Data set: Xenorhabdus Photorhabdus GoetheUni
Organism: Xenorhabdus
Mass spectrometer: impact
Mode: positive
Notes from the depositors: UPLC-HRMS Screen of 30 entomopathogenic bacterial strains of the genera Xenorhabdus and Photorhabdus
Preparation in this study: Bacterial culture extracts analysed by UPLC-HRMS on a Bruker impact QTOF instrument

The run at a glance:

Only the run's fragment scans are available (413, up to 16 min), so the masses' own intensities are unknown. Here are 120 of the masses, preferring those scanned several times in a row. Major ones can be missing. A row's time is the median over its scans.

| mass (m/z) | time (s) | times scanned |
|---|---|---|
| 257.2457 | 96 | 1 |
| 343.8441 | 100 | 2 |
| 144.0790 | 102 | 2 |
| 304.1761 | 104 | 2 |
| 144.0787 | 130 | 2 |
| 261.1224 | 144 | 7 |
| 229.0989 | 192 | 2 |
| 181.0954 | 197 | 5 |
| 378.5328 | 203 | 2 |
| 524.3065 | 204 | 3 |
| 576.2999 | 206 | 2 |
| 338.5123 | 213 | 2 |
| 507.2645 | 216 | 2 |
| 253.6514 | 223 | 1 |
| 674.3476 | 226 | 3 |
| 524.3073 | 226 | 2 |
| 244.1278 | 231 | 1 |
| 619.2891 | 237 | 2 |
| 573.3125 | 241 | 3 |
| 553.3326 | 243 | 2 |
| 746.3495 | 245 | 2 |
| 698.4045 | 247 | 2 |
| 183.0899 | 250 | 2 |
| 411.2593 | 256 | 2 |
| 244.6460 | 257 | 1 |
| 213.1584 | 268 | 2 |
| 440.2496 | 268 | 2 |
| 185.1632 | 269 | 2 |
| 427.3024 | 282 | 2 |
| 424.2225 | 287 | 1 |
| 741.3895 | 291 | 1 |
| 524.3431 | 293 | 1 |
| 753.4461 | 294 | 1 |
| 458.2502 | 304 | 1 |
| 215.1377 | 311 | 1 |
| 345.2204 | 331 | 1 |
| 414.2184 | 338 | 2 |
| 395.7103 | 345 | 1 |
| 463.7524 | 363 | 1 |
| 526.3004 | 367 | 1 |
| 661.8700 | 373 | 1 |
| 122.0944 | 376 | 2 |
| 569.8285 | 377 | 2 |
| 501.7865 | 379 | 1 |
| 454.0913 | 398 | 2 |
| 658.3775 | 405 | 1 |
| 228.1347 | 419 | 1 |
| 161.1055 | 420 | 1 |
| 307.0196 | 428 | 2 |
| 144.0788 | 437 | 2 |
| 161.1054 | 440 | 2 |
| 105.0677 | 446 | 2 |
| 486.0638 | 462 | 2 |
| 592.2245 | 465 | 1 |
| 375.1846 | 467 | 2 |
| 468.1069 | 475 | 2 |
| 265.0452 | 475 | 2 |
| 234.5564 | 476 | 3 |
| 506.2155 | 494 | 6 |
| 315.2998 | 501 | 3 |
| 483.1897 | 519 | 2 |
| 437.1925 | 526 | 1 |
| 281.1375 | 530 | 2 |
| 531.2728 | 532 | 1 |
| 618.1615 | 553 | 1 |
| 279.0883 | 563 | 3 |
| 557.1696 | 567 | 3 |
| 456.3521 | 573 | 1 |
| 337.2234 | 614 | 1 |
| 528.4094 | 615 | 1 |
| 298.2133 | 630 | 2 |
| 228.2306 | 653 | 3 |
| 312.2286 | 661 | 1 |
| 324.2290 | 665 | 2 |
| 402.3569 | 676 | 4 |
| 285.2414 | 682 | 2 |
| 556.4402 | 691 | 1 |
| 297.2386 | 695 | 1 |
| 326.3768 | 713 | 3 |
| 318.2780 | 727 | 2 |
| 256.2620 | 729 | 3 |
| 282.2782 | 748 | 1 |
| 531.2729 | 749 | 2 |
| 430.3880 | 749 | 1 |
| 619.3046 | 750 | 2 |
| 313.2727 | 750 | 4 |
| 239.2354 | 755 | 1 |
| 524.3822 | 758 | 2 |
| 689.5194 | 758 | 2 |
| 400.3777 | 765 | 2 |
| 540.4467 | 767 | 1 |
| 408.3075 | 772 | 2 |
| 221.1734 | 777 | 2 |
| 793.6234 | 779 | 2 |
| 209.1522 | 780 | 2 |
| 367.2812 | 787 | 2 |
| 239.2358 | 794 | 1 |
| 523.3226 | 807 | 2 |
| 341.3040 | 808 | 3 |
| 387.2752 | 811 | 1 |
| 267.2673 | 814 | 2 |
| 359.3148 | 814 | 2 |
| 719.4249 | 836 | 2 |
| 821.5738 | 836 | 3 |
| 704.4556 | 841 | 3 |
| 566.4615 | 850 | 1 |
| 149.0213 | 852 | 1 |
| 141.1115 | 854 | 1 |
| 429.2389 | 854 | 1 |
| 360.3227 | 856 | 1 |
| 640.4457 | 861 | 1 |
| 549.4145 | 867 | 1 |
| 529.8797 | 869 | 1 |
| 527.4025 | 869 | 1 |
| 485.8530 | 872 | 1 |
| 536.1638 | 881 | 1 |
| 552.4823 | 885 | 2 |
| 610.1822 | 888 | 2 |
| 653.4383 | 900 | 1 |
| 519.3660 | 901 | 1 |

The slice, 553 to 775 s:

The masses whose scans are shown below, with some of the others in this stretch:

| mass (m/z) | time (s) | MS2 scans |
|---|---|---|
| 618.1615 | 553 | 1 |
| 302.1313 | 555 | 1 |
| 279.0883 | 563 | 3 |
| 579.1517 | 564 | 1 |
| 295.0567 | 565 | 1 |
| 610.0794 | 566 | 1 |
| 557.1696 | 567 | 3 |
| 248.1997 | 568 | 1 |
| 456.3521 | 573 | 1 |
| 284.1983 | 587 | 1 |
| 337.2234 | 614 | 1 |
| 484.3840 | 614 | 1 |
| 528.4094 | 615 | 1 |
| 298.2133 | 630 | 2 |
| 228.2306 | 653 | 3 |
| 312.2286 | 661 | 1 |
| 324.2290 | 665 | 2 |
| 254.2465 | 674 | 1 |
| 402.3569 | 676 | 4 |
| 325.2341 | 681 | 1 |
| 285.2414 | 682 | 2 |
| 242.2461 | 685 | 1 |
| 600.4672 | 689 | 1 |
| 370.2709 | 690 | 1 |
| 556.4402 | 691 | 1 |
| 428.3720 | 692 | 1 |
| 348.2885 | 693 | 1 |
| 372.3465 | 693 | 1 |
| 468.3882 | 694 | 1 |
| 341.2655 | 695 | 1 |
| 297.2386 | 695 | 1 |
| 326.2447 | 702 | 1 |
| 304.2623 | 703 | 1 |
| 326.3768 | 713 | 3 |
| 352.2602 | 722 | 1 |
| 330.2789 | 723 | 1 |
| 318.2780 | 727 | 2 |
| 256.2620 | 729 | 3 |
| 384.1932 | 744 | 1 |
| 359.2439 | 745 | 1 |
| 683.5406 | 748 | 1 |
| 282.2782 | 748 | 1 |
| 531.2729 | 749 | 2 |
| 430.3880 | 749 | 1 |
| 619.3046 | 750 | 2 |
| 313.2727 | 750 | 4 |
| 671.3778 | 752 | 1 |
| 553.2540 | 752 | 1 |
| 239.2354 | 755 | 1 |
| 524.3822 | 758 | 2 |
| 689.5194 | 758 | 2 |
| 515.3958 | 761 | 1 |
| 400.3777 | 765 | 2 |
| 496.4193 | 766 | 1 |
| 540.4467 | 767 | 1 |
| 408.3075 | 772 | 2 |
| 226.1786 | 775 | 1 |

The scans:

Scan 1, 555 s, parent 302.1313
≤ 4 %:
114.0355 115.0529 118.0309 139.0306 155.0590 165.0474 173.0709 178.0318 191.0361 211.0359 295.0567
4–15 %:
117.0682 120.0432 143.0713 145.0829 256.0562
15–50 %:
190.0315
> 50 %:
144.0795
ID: Tentative formulas, best first: C16H20N3OS+, score 0.70. The first would be C16H19N3OS as [M+H]+. Assuming C16H20N3OS+: peaks explained: 190.0315 C10H8NOS+, 144.0795 C10H10N+.

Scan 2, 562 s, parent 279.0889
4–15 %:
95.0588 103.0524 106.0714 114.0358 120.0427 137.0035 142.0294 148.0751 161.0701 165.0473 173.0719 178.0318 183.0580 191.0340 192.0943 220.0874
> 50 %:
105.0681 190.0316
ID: Tentative formulas, best first: C12H15N4O2S+, score 0.40.

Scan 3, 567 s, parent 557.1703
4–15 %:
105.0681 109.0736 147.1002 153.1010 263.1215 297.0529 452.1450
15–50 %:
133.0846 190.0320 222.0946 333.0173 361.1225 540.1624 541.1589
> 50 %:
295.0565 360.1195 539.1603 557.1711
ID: Neutral losses: H2O to 539.1603. Tentative formulas, best first: C34H25N2O6+, score 0.12; C27H29N2O11+, score 0.10.

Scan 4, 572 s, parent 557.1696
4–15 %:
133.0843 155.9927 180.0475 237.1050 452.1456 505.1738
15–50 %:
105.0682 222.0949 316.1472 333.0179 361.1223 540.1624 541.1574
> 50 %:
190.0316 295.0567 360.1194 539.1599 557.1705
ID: Neutral losses: H2O to 539.1599. Tentative formulas, best first: C34H25N2O6+, score 0.70; C27H29N2O11+, score 0.09. Assuming C34H25N2O6+: fragment formulas: 539.1599 C34H23N2O5+, 295.0567 C17H11O5+.

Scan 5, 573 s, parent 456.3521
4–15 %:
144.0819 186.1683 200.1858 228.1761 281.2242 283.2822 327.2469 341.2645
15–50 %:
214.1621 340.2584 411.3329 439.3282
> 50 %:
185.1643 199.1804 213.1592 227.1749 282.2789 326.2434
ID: Fragments: 411.3329 C22H43N4O3+, 340.2584 C18H34N3O3+, 282.2789 C18H36NO+, 213.1592 C11H21N2O2+, 199.1804 C11H23N2O+, 185.1643 C10H21N2O+. Likely formula C23H45N5O4 ([M+H]+, ion C23H46N5O4+). Estimated probability 0.80.

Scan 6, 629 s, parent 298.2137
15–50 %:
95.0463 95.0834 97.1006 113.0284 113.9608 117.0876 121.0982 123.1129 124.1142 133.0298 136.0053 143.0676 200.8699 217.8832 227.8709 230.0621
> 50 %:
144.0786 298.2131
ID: Best ion formula, uncertain: C18H29NNaO+. This ion alone may not settle the call. Some main peaks are unassigned, so the spectrum may be mixed.

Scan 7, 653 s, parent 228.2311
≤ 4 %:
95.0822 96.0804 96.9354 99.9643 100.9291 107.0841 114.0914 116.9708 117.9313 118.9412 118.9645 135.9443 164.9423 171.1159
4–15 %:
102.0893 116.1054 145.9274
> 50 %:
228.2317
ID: Assigned product ions: 116.1054 C6H14NO+, 114.0914 C6H12NO+, 102.0893 C5H12NO+. Best ion formula, uncertain: C14H30NO+.

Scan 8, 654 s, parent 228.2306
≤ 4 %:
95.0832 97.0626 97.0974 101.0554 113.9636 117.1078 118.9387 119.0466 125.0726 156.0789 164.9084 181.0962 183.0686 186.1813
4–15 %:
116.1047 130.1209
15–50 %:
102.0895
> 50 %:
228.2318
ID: Assigned product ions: 130.1209 C7H16NO+, 116.1047 C6H14NO+, 102.0895 C5H12NO+. Likely formula C14H29NO ([M+H]+, ion C14H30NO+). Estimated probability 0.89.
Ranked candidates for C14H29NO [M+H]+:
  NN-Dimethyllauramide, CCCCCCCCCCCC(=O)N(C)C 0.38
  Tetradecanamide, CCCCCCCCCCCCCC(N)=O 0.06
  none of these 0.56

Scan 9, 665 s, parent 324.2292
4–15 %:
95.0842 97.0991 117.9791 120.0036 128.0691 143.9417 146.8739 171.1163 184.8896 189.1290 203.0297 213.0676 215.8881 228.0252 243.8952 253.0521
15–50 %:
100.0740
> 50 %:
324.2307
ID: Ion formula C20H31NNaO+; adduct and structure open. This ion alone may not settle the call.

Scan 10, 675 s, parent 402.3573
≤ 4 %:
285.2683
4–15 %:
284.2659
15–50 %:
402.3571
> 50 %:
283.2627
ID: Likely 2-hexadecanoyloxyethyl-bis(2-hydroxyethyl)-methylazanium, CCCCCCCCCCCCCCCC(=O)OCC[N+](C)(CCO)CCO or a close isomer (C23H48NO4, [M]+). Estimated probability 0.70.

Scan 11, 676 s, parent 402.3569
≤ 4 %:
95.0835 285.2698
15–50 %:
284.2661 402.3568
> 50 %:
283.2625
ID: Likely 2-hexadecanoyloxyethyl-bis(2-hydroxyethyl)-methylazanium, CCCCCCCCCCCCCCCC(=O)OCC[N+](C)(CCO)CCO or a close isomer (C23H48NO4, [M]+). Estimated probability 0.70.

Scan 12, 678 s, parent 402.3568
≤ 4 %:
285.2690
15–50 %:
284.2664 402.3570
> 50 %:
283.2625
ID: Likely 2-hexadecanoyloxyethyl-bis(2-hydroxyethyl)-methylazanium, CCCCCCCCCCCCCCCC(=O)OCC[N+](C)(CCO)CCO or a close isomer (C23H48NO4, [M]+). Estimated probability 0.70.

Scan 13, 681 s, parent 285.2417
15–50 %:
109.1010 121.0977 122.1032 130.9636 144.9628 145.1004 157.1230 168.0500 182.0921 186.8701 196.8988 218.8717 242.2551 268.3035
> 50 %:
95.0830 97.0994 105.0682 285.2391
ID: Fragments: 105.0682 C8H9+, 97.0994 C7H13+, 95.0830 C7H11+. Best ion formula, uncertain: C17H33O3+. Some main peaks are unassigned, so the spectrum may be mixed.

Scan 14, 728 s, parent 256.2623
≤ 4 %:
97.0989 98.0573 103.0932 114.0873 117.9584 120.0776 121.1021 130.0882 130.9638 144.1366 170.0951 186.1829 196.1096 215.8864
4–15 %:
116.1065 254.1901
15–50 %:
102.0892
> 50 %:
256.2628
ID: Assigned product ions: 144.1366 C8H18NO+, 116.1065 C6H14NO+, 102.0892 C5H12NO+, 97.0989 C7H13+. Likely formula C16H33NO ([M+H]+, ion C16H34NO+). Estimated probability 0.77.
Ranked candidates for C16H33NO [M+H]+:
  N,N-dimethyltetradecanamide, CCCCCCCCCCCCCC(=O)N(C)C 0.11
  N-(9-methyldecyl)pentanamide, CCCCC(=O)NCCCCCCCCC(C)C 0.08
  none of these 0.81

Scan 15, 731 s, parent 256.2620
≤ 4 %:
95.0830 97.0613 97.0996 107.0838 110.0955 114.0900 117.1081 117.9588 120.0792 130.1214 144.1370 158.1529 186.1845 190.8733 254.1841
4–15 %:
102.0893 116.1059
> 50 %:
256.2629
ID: Peaks explained: 186.1845 C11H24NO+, 130.1214 C7H16NO+, 116.1059 C6H14NO+, 114.0900 C6H12NO+, 102.0893 C5H12NO+, 97.0996 C7H13+. Likely formula C16H33NO ([M+H]+, ion C16H34NO+). Estimated probability 0.96. Class: Fatty Acyls.
Ranked candidates for C16H33NO [M+H]+:
  Palmitamide, CCCCCCCCCCCCCCCC(N)=O 0.10
  N,N-dimethyltetradecanamide, CCCCCCCCCCCCCC(=O)N(C)C 0.05
  N-methylpentadecanamide, CCCCCCCCCCCCCCC(=O)NC 0.04
  none of these 0.81

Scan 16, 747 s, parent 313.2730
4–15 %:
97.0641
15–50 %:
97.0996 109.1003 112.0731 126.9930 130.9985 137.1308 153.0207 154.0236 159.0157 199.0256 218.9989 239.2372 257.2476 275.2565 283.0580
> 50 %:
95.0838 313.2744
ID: Fragments: 257.2476 C16H33O2+, 97.0996 C7H13+, 95.0838 C7H11+. Best ion formula, uncertain: C19H37O3+. Some main peaks are unassigned, so the spectrum may be mixed.

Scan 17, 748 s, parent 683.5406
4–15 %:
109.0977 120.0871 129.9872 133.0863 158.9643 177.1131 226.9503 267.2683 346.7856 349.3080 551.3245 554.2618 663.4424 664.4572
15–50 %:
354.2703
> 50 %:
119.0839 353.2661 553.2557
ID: Ion formula C38H76NaO8+; adduct and structure open. This scan alone may not settle the call. Estimated probability 0.93.

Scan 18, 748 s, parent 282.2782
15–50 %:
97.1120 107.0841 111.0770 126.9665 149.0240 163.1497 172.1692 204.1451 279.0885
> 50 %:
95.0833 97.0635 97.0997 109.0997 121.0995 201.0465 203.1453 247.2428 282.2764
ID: Assigned product ions: 121.0995 C9H13+, 109.0997 C8H13+, 97.0635 C6H9O+, 95.0833 C7H11+. Best ion formula, uncertain: C18H36NO+. Some main peaks are unassigned, so the spectrum may be mixed.

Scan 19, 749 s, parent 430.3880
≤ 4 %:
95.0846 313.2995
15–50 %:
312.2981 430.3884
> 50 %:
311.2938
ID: [M]+ of C25H52NO4; a weak lead is bis(2-hydroxyethyl)-methyl-(2-octadecanoyloxyethyl)azanium, CCCCCCCCCCCCCCCCCC(=O)OCC[N+](C)(CCO)CCO or something close to it. Estimated probability 0.62.

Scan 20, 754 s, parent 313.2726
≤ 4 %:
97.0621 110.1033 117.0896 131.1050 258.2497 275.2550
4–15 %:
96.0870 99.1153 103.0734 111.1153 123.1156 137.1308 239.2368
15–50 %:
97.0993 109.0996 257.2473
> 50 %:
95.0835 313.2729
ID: Fragments: 109.0996 C8H13+, 95.0835 C7H11+. Likely the lipid MG 16:0 (C19H38O4, [M+H-H2O]+). Estimated probability 0.73.

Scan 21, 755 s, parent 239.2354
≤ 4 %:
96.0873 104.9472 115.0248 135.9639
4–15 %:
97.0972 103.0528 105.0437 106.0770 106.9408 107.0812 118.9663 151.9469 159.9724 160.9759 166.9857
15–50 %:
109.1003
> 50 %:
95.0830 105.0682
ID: Assigned product ions: 109.1003 C8H13+, 95.0830 C7H11+. Best ion formula, uncertain: C16H31O+. Estimated probability 0.86.
Ranked candidates for C16H30O [M+H]+:
  Muscone, CC1CCCCCCCCCCCCC(=O)C1 0.33
  11-methoxy-6,11-dimethyltrideca-2,6-diene, CC=CCCC(C)=CCCCC(C)(CC)OC 0.06
  none of these 0.61

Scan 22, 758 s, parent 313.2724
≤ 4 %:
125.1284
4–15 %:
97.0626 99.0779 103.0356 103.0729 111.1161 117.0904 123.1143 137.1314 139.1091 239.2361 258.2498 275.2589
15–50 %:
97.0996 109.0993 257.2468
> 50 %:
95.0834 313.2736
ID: Peaks explained: 257.2468 C16H33O2+, 109.0993 C8H13+, 97.0996 C7H13+, 95.0834 C7H11+. Likely the lipid MG 16:0 (C19H38O4, [M+H-H2O]+). Estimated probability 0.71.

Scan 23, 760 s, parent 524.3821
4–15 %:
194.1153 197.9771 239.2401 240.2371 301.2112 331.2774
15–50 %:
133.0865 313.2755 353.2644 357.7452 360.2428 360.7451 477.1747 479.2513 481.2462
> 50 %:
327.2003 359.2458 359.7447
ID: No annotation.

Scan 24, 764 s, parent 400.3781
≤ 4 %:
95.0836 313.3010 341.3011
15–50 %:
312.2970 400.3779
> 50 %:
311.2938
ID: [M]+ of C24H50NO3; a weak lead is 2-hydroxyethyl-dimethyl-(2-octadecanoyloxyethyl)azanium, CCCCCCCCCCCCCCCCCC(=O)OCC[N+](C)(C)CCO or something close to it. Estimated probability 0.59.

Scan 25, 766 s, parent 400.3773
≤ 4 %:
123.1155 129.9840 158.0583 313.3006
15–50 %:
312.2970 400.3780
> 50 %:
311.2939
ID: [M]+ of C24H50NO3; a weak lead is 2-hydroxyethyl-dimethyl-(2-octadecanoyloxyethyl)azanium, CCCCCCCCCCCCCCCCCC(=O)OCC[N+](C)(C)CCO or something close to it. Estimated probability 0.59.

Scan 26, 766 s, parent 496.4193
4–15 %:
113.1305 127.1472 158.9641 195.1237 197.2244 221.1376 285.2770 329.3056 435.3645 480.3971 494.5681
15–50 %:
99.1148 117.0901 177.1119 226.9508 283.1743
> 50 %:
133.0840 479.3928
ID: Neutral losses: NH3 to 479.3928. Best ion formula, uncertain: C26H58NO7+. This scan alone may not settle the call. Estimated probability 0.72.
Ranked candidates for C26H54O7 [M+NH4]+:
  3,6,9,12,15,18-Hexaoxadotriacontan-1-ol, CCCCCCCCCCCCCCOCCOCCOCCOCCOCCOCCO 0.25
  none of these 0.75

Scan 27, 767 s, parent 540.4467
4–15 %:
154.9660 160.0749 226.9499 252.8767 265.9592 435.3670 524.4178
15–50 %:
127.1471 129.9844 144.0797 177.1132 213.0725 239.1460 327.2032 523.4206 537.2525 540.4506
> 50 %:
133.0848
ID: Neutral losses: NH3 to 523.4206. Fragment formulas: 523.4206 C28H59O8+, 239.1460 C10H23O6+, 160.0749 C10H10NO+, 127.1471 C9H19+. Best ion formula, uncertain: C28H62NO8+. Estimated probability 0.60.

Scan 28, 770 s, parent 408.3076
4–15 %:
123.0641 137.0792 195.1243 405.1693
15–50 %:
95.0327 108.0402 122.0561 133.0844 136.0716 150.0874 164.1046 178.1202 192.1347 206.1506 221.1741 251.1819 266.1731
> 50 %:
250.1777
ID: Tentative formulas, best first: C24H42NO4+, score 0.75. The first would be C24H41NO4 as [M+H]+.

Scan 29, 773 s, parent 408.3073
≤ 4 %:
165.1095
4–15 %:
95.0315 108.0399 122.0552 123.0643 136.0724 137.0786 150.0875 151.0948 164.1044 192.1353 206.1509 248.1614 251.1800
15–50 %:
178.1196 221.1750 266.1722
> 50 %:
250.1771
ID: Tentative formulas, best first: C24H42NO4+, score 0.80. Assuming C24H42NO4+: assigned product ions: 266.1722 C15H24NO3+, 250.1771 C15H24NO2+, 206.1509 C13H20NO+, 192.1353 C12H18NO+, 178.1196 C11H16NO+, 164.1044 C10H14NO+.

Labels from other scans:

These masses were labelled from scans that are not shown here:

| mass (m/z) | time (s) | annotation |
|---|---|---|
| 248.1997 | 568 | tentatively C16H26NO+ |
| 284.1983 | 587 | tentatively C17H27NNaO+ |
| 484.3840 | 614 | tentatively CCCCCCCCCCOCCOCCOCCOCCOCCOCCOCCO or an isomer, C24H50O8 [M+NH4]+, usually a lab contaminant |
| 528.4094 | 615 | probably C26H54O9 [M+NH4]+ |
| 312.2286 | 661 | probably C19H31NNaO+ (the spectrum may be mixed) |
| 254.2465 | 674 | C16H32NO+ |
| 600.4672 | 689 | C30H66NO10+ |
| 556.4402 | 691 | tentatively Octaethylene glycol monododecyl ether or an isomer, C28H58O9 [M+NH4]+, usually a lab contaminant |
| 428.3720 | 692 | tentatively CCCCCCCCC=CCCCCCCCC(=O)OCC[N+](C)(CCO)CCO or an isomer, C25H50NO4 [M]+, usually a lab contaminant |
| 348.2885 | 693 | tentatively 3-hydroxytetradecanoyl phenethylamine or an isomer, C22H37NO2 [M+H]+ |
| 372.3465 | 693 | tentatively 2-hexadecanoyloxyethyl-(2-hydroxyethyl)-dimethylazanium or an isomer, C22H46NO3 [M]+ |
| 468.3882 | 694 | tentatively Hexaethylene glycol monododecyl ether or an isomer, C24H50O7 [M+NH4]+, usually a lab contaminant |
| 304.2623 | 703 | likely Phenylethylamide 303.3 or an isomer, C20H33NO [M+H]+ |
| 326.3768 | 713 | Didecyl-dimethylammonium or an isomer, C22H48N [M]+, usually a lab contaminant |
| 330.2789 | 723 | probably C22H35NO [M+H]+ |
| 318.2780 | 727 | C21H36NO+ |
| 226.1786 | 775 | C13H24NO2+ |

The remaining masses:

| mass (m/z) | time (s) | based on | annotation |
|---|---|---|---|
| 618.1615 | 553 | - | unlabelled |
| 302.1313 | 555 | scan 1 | unlabelled |
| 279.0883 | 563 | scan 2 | unlabelled |
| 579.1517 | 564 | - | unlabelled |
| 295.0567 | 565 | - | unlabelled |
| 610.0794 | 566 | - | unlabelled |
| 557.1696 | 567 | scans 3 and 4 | unlabelled |
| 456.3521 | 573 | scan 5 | probably C23H45N5O4 [M+H]+ |
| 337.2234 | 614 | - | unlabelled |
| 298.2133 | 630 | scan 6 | tentatively C18H29NNaO+ (the spectrum may be mixed) |
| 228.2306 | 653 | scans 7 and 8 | probably C14H29NO [M+H]+ |
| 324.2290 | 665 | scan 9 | probably C20H31NNaO+ |
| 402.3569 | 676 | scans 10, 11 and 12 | likely 2-hexadecanoyloxyethyl-bis(2-hydroxyethyl)-methylazanium or an isomer, C23H48NO4 [M]+, usually a lab contaminant |
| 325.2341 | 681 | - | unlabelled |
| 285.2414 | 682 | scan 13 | tentatively C17H33O3+ (the spectrum may be mixed) |
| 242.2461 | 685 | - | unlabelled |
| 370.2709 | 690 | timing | probably [M+Na]+ of the molecule that gives 348.2885 (tentatively 3-hydroxytetradecanoyl phenethylamine or an isomer) |
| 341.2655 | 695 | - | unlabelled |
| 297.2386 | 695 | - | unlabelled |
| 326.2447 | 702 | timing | probably [M+Na]+ of the molecule that gives 304.2623 (likely Phenylethylamide 303.3 or an isomer) |
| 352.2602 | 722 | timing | probably [M+Na]+ of the molecule that gives 330.2789 (C22H35NO) |
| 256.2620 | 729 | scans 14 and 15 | probably C16H33NO [M+H]+ |
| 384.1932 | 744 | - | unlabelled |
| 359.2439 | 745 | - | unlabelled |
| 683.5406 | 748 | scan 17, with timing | probably [2M+Na]+ of the molecule that gives 313.2727 (likely MG 16:0) |
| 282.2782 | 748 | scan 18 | tentatively C18H36NO+ (the spectrum may be mixed) |
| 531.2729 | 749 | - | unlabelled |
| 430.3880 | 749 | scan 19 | tentatively bis(2-hydroxyethyl)-methyl-(2-octadecanoyloxyethyl)azanium or an isomer, C25H52NO4 [M]+, usually a lab contaminant |
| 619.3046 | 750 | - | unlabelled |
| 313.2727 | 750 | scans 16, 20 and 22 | likely MG 16:0, C19H38O4 [M+H-H2O]+ |
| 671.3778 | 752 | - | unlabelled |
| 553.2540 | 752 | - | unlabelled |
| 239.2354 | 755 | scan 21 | tentatively C16H31O+ |
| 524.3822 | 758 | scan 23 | unlabelled |
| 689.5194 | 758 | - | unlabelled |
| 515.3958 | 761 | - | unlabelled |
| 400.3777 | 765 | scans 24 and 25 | tentatively 2-hydroxyethyl-dimethyl-(2-octadecanoyloxyethyl)azanium or an isomer, C24H50NO3 [M]+, usually a lab contaminant |
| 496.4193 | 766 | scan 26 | tentatively C26H58NO7+ |
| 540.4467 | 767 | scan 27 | tentatively C28H62NO8+ |
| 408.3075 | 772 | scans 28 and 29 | unlabelled |

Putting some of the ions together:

- At 693 s, 2 masses probably come from one molecule, tentatively 3-hydroxytetradecanoyl phenethylamine or an isomer (C22H37NO2): 348.2885 [M+H]+ and 370.2709 [M+Na]+.
- At 703 s, 2 masses probably come from one molecule, likely Phenylethylamide 303.3 or an isomer (C20H33NO): 304.2623 [M+H]+ and 326.2447 [M+Na]+.
- At 723 s, 2 masses probably come from one molecule, C22H35NO: 330.2789 [M+H]+ and 352.2602 [M+Na]+.
- At 750 s, 2 masses probably come from one molecule, likely MG 16:0 (C19H38O4): 313.2727 [M+H-H2O]+ and 683.5406 [2M+Na]+.